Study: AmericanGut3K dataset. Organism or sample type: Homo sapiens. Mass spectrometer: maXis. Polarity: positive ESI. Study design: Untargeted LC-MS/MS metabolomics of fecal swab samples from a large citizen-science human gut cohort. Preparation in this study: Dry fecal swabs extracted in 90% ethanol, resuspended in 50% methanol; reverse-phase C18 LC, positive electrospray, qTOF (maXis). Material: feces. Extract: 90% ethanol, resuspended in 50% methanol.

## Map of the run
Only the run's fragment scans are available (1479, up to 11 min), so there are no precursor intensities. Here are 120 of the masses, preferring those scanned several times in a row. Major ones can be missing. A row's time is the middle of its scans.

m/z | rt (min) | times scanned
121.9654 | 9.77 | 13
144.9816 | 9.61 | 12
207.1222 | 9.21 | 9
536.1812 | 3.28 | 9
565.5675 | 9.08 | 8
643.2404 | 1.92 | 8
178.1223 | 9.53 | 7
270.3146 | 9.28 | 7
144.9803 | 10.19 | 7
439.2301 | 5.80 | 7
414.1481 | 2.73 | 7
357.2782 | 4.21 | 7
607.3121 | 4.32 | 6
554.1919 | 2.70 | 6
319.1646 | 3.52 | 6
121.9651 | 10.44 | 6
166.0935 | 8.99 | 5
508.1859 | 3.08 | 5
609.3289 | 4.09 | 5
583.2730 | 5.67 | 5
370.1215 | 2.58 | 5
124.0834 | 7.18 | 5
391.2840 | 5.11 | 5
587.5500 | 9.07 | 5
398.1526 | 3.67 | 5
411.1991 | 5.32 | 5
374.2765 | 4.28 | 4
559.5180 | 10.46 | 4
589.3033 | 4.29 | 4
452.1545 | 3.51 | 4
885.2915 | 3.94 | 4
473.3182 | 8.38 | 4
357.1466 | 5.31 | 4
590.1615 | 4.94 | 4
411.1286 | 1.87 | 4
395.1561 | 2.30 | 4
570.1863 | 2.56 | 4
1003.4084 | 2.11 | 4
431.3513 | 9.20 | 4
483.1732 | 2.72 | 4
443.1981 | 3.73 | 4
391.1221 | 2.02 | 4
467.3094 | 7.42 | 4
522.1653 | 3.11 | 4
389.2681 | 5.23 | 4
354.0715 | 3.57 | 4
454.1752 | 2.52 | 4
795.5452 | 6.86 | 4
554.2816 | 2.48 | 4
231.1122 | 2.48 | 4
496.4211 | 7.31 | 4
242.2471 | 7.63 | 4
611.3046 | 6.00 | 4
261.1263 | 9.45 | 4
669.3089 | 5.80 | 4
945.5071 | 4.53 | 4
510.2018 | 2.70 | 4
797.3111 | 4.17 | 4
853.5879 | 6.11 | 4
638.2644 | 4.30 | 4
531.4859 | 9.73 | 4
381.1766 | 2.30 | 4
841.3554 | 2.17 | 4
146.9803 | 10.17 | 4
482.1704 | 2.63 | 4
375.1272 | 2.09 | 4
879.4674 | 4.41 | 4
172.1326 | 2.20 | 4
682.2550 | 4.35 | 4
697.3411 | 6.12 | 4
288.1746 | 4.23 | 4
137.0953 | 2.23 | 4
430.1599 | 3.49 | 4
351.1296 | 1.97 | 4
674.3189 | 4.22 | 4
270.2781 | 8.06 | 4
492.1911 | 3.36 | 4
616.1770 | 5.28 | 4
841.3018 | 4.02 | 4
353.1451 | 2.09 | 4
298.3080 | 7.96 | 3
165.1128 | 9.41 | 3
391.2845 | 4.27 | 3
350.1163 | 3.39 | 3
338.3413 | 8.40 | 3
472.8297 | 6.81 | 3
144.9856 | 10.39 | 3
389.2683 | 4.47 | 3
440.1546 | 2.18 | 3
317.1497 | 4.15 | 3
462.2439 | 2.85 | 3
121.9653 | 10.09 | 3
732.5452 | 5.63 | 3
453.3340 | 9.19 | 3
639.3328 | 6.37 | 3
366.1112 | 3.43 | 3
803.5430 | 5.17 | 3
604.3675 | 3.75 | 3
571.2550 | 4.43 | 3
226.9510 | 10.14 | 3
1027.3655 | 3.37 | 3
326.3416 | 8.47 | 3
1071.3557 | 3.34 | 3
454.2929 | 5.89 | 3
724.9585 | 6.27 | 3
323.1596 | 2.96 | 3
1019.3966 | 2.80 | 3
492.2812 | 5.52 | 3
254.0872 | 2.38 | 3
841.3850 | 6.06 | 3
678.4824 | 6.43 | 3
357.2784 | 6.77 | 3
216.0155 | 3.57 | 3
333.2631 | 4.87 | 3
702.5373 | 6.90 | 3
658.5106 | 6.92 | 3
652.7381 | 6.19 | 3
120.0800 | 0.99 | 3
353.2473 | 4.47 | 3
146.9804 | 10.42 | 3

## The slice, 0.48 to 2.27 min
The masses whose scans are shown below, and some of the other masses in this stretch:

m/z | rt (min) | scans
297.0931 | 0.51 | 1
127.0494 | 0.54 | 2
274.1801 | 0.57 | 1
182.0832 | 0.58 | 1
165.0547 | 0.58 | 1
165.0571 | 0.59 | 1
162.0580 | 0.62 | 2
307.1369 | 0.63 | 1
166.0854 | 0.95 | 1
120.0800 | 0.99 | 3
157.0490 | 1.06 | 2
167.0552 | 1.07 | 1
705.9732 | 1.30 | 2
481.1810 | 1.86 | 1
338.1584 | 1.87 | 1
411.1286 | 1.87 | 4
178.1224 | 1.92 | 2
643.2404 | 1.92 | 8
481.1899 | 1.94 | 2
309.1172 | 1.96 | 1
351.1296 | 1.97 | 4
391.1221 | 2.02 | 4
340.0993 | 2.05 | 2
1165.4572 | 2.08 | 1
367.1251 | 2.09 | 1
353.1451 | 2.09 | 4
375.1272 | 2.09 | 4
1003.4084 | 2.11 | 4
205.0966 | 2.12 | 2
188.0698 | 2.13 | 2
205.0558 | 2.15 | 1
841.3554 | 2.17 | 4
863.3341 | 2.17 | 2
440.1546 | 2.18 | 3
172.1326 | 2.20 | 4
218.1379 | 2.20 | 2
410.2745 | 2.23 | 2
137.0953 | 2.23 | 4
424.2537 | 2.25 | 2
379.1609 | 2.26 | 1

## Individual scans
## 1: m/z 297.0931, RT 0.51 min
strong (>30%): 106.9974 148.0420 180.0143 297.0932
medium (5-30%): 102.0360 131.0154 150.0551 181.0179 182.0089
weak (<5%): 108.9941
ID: Penicillamine disulfide, C10H20N2O4S2, [M+H]+, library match (level 2). SMILES CC(C)(SSC(C)(C)C(N)C(=O)O)C(N)C(=O)O. (Carboxylic acids and derivatives).
Peak formulas, by exact mass: 102.0360 C4H8NS+ | 106.9974 C3H7S2+ | 131.0154 C5H7O2S+ | 148.0420 C5H10NO2S+ | 150.0551 C8H8NO2+ | 180.0143 C5H10NO2S2+ | 297.0932 C10H21N2O4S2+ precursor

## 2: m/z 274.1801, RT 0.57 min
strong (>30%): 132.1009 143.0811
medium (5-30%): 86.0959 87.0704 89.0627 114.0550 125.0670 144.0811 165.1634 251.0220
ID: Tentative composition C17H24NO2+. Much of the strong signal is not assigned to this ion.

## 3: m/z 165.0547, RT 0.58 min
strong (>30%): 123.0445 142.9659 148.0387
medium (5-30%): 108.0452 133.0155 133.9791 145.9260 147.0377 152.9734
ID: Losses from the precursor: C2H2O to 123.0445. Small ions: 123.0445 C7H7O2+, 108.0452 C6H6NO+.

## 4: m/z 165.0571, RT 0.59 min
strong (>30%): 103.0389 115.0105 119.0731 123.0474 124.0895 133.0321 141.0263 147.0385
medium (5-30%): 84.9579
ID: Losses from the precursor: C2H2O to 123.0474. Small ions: 103.0389 C4H7O3+.

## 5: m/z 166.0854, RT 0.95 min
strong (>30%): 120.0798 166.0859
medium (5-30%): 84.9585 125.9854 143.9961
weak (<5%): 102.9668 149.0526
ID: Likely Phenylalanine, NC(Cc1ccccc1)C(=O)O (C9H11NO2, [M+H]+). This scan alone may not settle the call.
Peak formulas, by exact mass: 120.0798 C8H10N+ phenylalanine immonium | 166.0859 C9H12NO2+ precursor
Possible structures for C9H11NO2 [M+H]+ (probability): 76% Phenylalanine, NC(Cc1ccccc1)C(=O)O | 24% none of these

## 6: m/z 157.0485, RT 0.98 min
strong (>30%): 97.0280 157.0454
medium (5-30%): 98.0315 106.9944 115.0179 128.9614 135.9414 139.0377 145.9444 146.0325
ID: Losses from the precursor: C2H4O2 to 97.0280. Tentative formulas, best first: C7H9O4+ 0.80. Top candidate: [M+H]+ of C7H8O4. If C7H9O4+: assigned product ions: 139.0377 C7H7O3+, 97.0280 C5H5O2+.

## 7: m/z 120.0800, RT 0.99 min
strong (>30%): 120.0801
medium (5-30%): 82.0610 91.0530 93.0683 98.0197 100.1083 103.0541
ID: Composition C8H10N+; not identified further.

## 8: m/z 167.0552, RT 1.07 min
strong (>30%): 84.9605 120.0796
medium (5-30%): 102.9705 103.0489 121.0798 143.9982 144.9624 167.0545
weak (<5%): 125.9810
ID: Tentative composition C6H7N4O2+. Much of the strong signal is not assigned to this ion.

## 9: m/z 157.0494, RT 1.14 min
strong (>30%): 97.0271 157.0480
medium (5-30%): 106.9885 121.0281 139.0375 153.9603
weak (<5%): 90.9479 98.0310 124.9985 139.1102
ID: Tentative composition C7H9O4+. This spectrum alone may not be enough to confirm it.

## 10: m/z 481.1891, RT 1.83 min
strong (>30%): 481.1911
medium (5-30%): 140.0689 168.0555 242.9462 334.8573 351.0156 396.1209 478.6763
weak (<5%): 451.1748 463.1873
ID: Tentative composition C18H34NaO13+. Another ion of the same compound would help confirm this.

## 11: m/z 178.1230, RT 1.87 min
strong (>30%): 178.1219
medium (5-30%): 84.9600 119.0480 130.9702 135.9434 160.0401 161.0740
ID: Tentative composition C11H16NO+.

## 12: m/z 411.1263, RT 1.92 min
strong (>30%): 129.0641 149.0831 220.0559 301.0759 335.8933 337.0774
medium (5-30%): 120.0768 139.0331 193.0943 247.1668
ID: Unassigned.

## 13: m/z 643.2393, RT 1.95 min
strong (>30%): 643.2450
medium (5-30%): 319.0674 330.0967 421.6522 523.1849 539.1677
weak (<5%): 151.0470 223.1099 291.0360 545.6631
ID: Unassigned.

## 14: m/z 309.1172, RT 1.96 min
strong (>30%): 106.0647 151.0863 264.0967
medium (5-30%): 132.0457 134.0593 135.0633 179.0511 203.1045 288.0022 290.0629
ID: Losses from the precursor: CH3NO to 264.0967. Small ions: 106.0647 C7H8N+.

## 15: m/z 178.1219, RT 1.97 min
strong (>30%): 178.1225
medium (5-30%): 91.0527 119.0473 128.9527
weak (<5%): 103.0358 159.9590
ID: Tentative composition C11H16NO+. This scan alone may not settle the call.

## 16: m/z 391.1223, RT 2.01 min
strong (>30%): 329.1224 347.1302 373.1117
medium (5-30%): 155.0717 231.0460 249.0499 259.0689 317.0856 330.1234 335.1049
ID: Tentative composition C15H18F3N4O5+.
Peak formulas, by exact mass: 249.0499 C11H9N2O5+ | 259.0689 C11H10F3N2O2+ | 329.1224 C14H16F3N4O2+ | 347.1302 C14H18F3N4O3+ | 373.1117 C15H16F3N4O4+
Possible structures for C15H17F3N4O5 [M+H]+ (probability): 15% O=C(O)NC1CC(C(F)(F)F)CN(c2c([N+](=O)[O-])c[n+]([O-])c3c2CCC3)C1 | 85% none of these

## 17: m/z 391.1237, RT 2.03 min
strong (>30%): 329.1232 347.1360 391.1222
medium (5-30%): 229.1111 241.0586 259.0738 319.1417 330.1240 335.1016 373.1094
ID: Tentative formulas, best first: C20H18F3N2O3+ 0.26.

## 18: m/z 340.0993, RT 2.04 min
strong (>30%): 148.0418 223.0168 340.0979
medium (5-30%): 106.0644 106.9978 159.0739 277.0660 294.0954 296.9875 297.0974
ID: Small ions: 106.0644 C7H8N+.

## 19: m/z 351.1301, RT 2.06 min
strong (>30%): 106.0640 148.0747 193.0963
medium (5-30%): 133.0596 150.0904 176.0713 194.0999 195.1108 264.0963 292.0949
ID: Tentative formulas, best first: C15H19N4O6+ 0.30.

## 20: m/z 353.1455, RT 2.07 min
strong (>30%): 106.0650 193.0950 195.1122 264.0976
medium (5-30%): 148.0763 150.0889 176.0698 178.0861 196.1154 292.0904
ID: C15H21N4O6+; most likely C15H20N4O6 as [M+H]+. No structure assigned.
Peak formulas, by exact mass: 106.0650 C7H8N+ | 148.0763 C9H10NO+ | 176.0698 C10H10NO2+ | 178.0861 C10H12NO2+ | 195.1122 C10H15N2O2+ | 264.0976 C12H14N3O4+ | 292.0904 C13H14N3O5+

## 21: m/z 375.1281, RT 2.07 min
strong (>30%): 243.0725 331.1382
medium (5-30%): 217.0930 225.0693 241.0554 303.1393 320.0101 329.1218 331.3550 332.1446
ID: Comes out with scan 20, and the two masses fit one molecule, C15H20N4O6, as [M+H]+ there and [M+Na]+ here. The ion is then C15H20N4NaO6+.
Peak formulas, by exact mass: 241.0554 C8H9N4O5+ | 329.1218 C14H18N4NaO4+ | 331.1382 C14H20N4NaO4+

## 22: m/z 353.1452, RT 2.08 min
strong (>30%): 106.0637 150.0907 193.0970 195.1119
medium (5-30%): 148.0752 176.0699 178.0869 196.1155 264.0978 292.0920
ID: C15H21N4O6+; most likely C15H20N4O6 as [M+H]+. No structure assigned.
Peak formulas, by exact mass: 148.0752 C9H10NO+ | 150.0907 C9H12NO+ | 176.0699 C10H10NO2+ | 178.0869 C10H12NO2+ | 193.0970 C10H13N2O2+ | 195.1119 C10H15N2O2+ | 264.0978 C12H14N3O4+ | 292.0920 C13H14N3O5+

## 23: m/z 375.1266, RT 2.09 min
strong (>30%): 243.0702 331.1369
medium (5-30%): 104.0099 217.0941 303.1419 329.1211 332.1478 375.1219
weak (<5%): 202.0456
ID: Comes out with scan 20, and together they fit one molecule, C15H20N4O6, as [M+H]+ there and [M+Na]+ here. That would make the ion C15H20N4NaO6+.
Peak formulas, by exact mass: 202.0456 C6H8N3O5+ | 217.0941 C10H14N2NaO2+ | 243.0702 C6H12N4NaO5+ | 303.1419 C13H20N4NaO3+ | 329.1211 C14H18N4NaO4+ | 331.1369 C14H20N4NaO4+

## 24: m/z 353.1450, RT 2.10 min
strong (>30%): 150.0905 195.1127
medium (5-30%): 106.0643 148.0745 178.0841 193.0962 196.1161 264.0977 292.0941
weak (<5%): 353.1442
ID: C15H21N4O6+; most likely C15H20N4O6 as [M+H]+. No structure assigned.
Peak formulas, by exact mass: 106.0643 C7H8N+ | 148.0745 C9H10NO+ | 150.0905 C9H12NO+ | 193.0962 C10H13N2O2+ | 195.1127 C10H15N2O2+ | 264.0977 C12H14N3O4+ | 353.1442 C15H21N4O6+ precursor

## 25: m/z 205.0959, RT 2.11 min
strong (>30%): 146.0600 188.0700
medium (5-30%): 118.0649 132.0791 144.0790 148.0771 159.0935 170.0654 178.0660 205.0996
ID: Likely Tryptophan, NC(Cc1c[nH]c2ccccc12)C(=O)O (C11H12N2O2, [M+H]+). Class: Indoles and derivatives.
Peak formulas, by exact mass: 118.0649 C8H8N+ | 146.0600 C9H8NO+ | 188.0700 C11H10NO2+
Possible structures for C11H12N2O2 [M+H]+ (probability): 80% Tryptophan, NC(Cc1c[nH]c2ccccc12)C(=O)O | 20% none of these

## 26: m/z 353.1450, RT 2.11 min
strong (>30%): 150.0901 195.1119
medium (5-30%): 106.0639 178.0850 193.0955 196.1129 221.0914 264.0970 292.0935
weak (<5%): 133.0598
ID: C15H21N4O6+; most likely C15H20N4O6 as [M+H]+. No structure assigned.
Peak formulas, by exact mass: 106.0639 C7H8N+ | 133.0598 C4H9N2O3+ | 178.0850 C10H12NO2+ | 195.1119 C10H15N2O2+ | 221.0914 C11H13N2O3+ | 264.0970 C12H14N3O4+

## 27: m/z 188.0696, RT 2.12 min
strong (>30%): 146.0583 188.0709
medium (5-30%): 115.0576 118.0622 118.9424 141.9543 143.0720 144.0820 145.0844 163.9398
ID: Appears at about the same time as scan 25, and together they fit one molecule, C11H12N2O2, as [M+H]+ there and [M+H-NH3]+ here. The ion is then C11H10NO2+.

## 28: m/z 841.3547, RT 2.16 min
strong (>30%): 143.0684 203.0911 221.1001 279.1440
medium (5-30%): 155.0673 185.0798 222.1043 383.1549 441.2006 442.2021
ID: C33H61O24+; most likely C33H60O24 as [M+H]+. No structure assigned.
Peak formulas, by exact mass: 185.0798 C9H13O4+ | 203.0911 C9H15O5+ | 221.1001 C9H17O6+ | 279.1440 C12H23O7+ | 383.1549 C15H27O11+

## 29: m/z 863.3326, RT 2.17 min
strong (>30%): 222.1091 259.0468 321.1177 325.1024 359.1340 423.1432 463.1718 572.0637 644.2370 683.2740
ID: Appears at about the same time as scan 28, and the two masses fit one molecule, C33H60O24, as [M+H]+ there and [M+Na]+ here. So this ion is probably C33H60NaO24+.
Peak formulas, by exact mass: 321.1177 C13H21O9+ | 359.1340 C16H23O9+ | 683.2740 C27H48NaO18+

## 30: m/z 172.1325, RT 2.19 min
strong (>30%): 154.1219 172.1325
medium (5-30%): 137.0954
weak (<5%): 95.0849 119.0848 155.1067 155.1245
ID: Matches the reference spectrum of gabapentin. Formula C9H17NO2, ion [M+H]+, structure C(N)C1(CC(=O)O)CCCCC1. (Organic acids and derivatives / Carboxylic acids and derivatives).
Peak formulas, by exact mass: 119.0848 C9H11+ | 137.0954 C9H13O+ | 154.1219 C9H16NO+ | 155.1067 C9H15O2+ | 172.1325 C9H18NO2+ precursor

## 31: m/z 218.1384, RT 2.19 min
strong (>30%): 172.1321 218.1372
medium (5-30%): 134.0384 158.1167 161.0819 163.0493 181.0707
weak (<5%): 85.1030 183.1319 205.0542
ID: Composition C10H20NO4+; not identified further. Class: Carboxylic acids and derivatives.
Peak formulas, by exact mass: 158.1167 C8H16NO2+ | 172.1321 C9H18NO2+ | 218.1372 C10H20NO4+ precursor

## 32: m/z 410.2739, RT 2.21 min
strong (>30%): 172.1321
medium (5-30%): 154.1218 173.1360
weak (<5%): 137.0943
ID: Tentative formulas, best first: C23H40NO3S+ 0.10.

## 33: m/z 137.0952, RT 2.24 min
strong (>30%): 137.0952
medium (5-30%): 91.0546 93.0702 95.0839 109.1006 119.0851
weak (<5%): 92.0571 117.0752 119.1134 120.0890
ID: Composition C9H13O+; not identified further. May be an in-source fragment.
Peak formulas, by exact mass: 91.0546 C7H7+ | 93.0702 C7H9+ | 109.1006 C8H13+ | 119.0851 C9H11+ | 137.0952 C9H13O+ precursor

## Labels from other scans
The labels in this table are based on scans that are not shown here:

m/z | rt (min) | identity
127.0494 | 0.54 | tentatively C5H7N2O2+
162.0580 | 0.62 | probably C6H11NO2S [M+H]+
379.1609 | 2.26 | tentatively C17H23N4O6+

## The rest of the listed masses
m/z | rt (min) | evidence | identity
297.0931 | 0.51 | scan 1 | putatively Penicillamine disulfide, C10H20N2O4S2 [M+H]+
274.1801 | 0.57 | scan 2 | tentatively C17H24NO2+ (the spectrum may be mixed)
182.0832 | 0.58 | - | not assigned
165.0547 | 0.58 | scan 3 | not assigned
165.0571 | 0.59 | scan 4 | not assigned
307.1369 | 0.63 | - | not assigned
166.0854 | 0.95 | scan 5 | likely Phenylalanine, C9H11NO2 [M+H]+
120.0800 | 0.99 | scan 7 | probably C8H10N+
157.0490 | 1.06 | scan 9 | tentatively C7H9O4+
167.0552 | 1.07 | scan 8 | tentatively C6H7N4O2+ (the spectrum may be mixed)
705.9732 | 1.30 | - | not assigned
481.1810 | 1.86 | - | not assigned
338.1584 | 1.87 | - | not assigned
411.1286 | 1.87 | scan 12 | not assigned
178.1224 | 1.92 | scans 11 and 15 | tentatively C11H16NO+
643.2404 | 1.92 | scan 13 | not assigned
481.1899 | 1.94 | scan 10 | tentatively C18H34NaO13+
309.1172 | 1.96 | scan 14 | not assigned
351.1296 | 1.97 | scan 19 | not assigned
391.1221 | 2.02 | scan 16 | tentatively C15H18F3N4O5+
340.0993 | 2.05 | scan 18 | not assigned
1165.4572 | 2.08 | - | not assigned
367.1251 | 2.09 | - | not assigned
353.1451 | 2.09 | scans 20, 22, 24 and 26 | probably C15H20N4O6 [M+H]+
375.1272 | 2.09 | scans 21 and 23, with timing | probably [M+Na]+ of the molecule that gives 353.1451 (C15H20N4O6)
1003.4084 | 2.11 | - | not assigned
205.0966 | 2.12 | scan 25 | likely Tryptophan, C11H12N2O2 [M+H]+
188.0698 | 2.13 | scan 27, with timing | probably [M+H-NH3]+ of the molecule that gives 205.0966 (likely Tryptophan)
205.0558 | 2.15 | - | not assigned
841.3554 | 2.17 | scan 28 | probably C33H60O24 [M+H]+
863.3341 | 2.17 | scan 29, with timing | probably [M+Na]+ of the molecule that gives 841.3554 (C33H60O24)
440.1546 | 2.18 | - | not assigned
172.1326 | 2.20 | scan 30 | putatively gabapentin, C9H17NO2 [M+H]+
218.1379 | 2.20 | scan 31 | C10H20NO4+
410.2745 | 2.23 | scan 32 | not assigned
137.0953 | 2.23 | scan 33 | C9H13O+
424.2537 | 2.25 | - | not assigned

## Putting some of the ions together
- At 2.09 min, 2 masses probably come from one molecule, C15H20N4O6: 353.1451 [M+H]+ and 375.1272 [M+Na]+.
- At 2.12 min, 2 masses probably come from one molecule, likely Tryptophan (C11H12N2O2): 205.0966 [M+H]+ and 188.0698 [M+H-NH3]+.
- At 2.17 min, 2 masses probably come from one molecule, C33H60O24: 841.3554 [M+H]+ and 863.3341 [M+Na]+.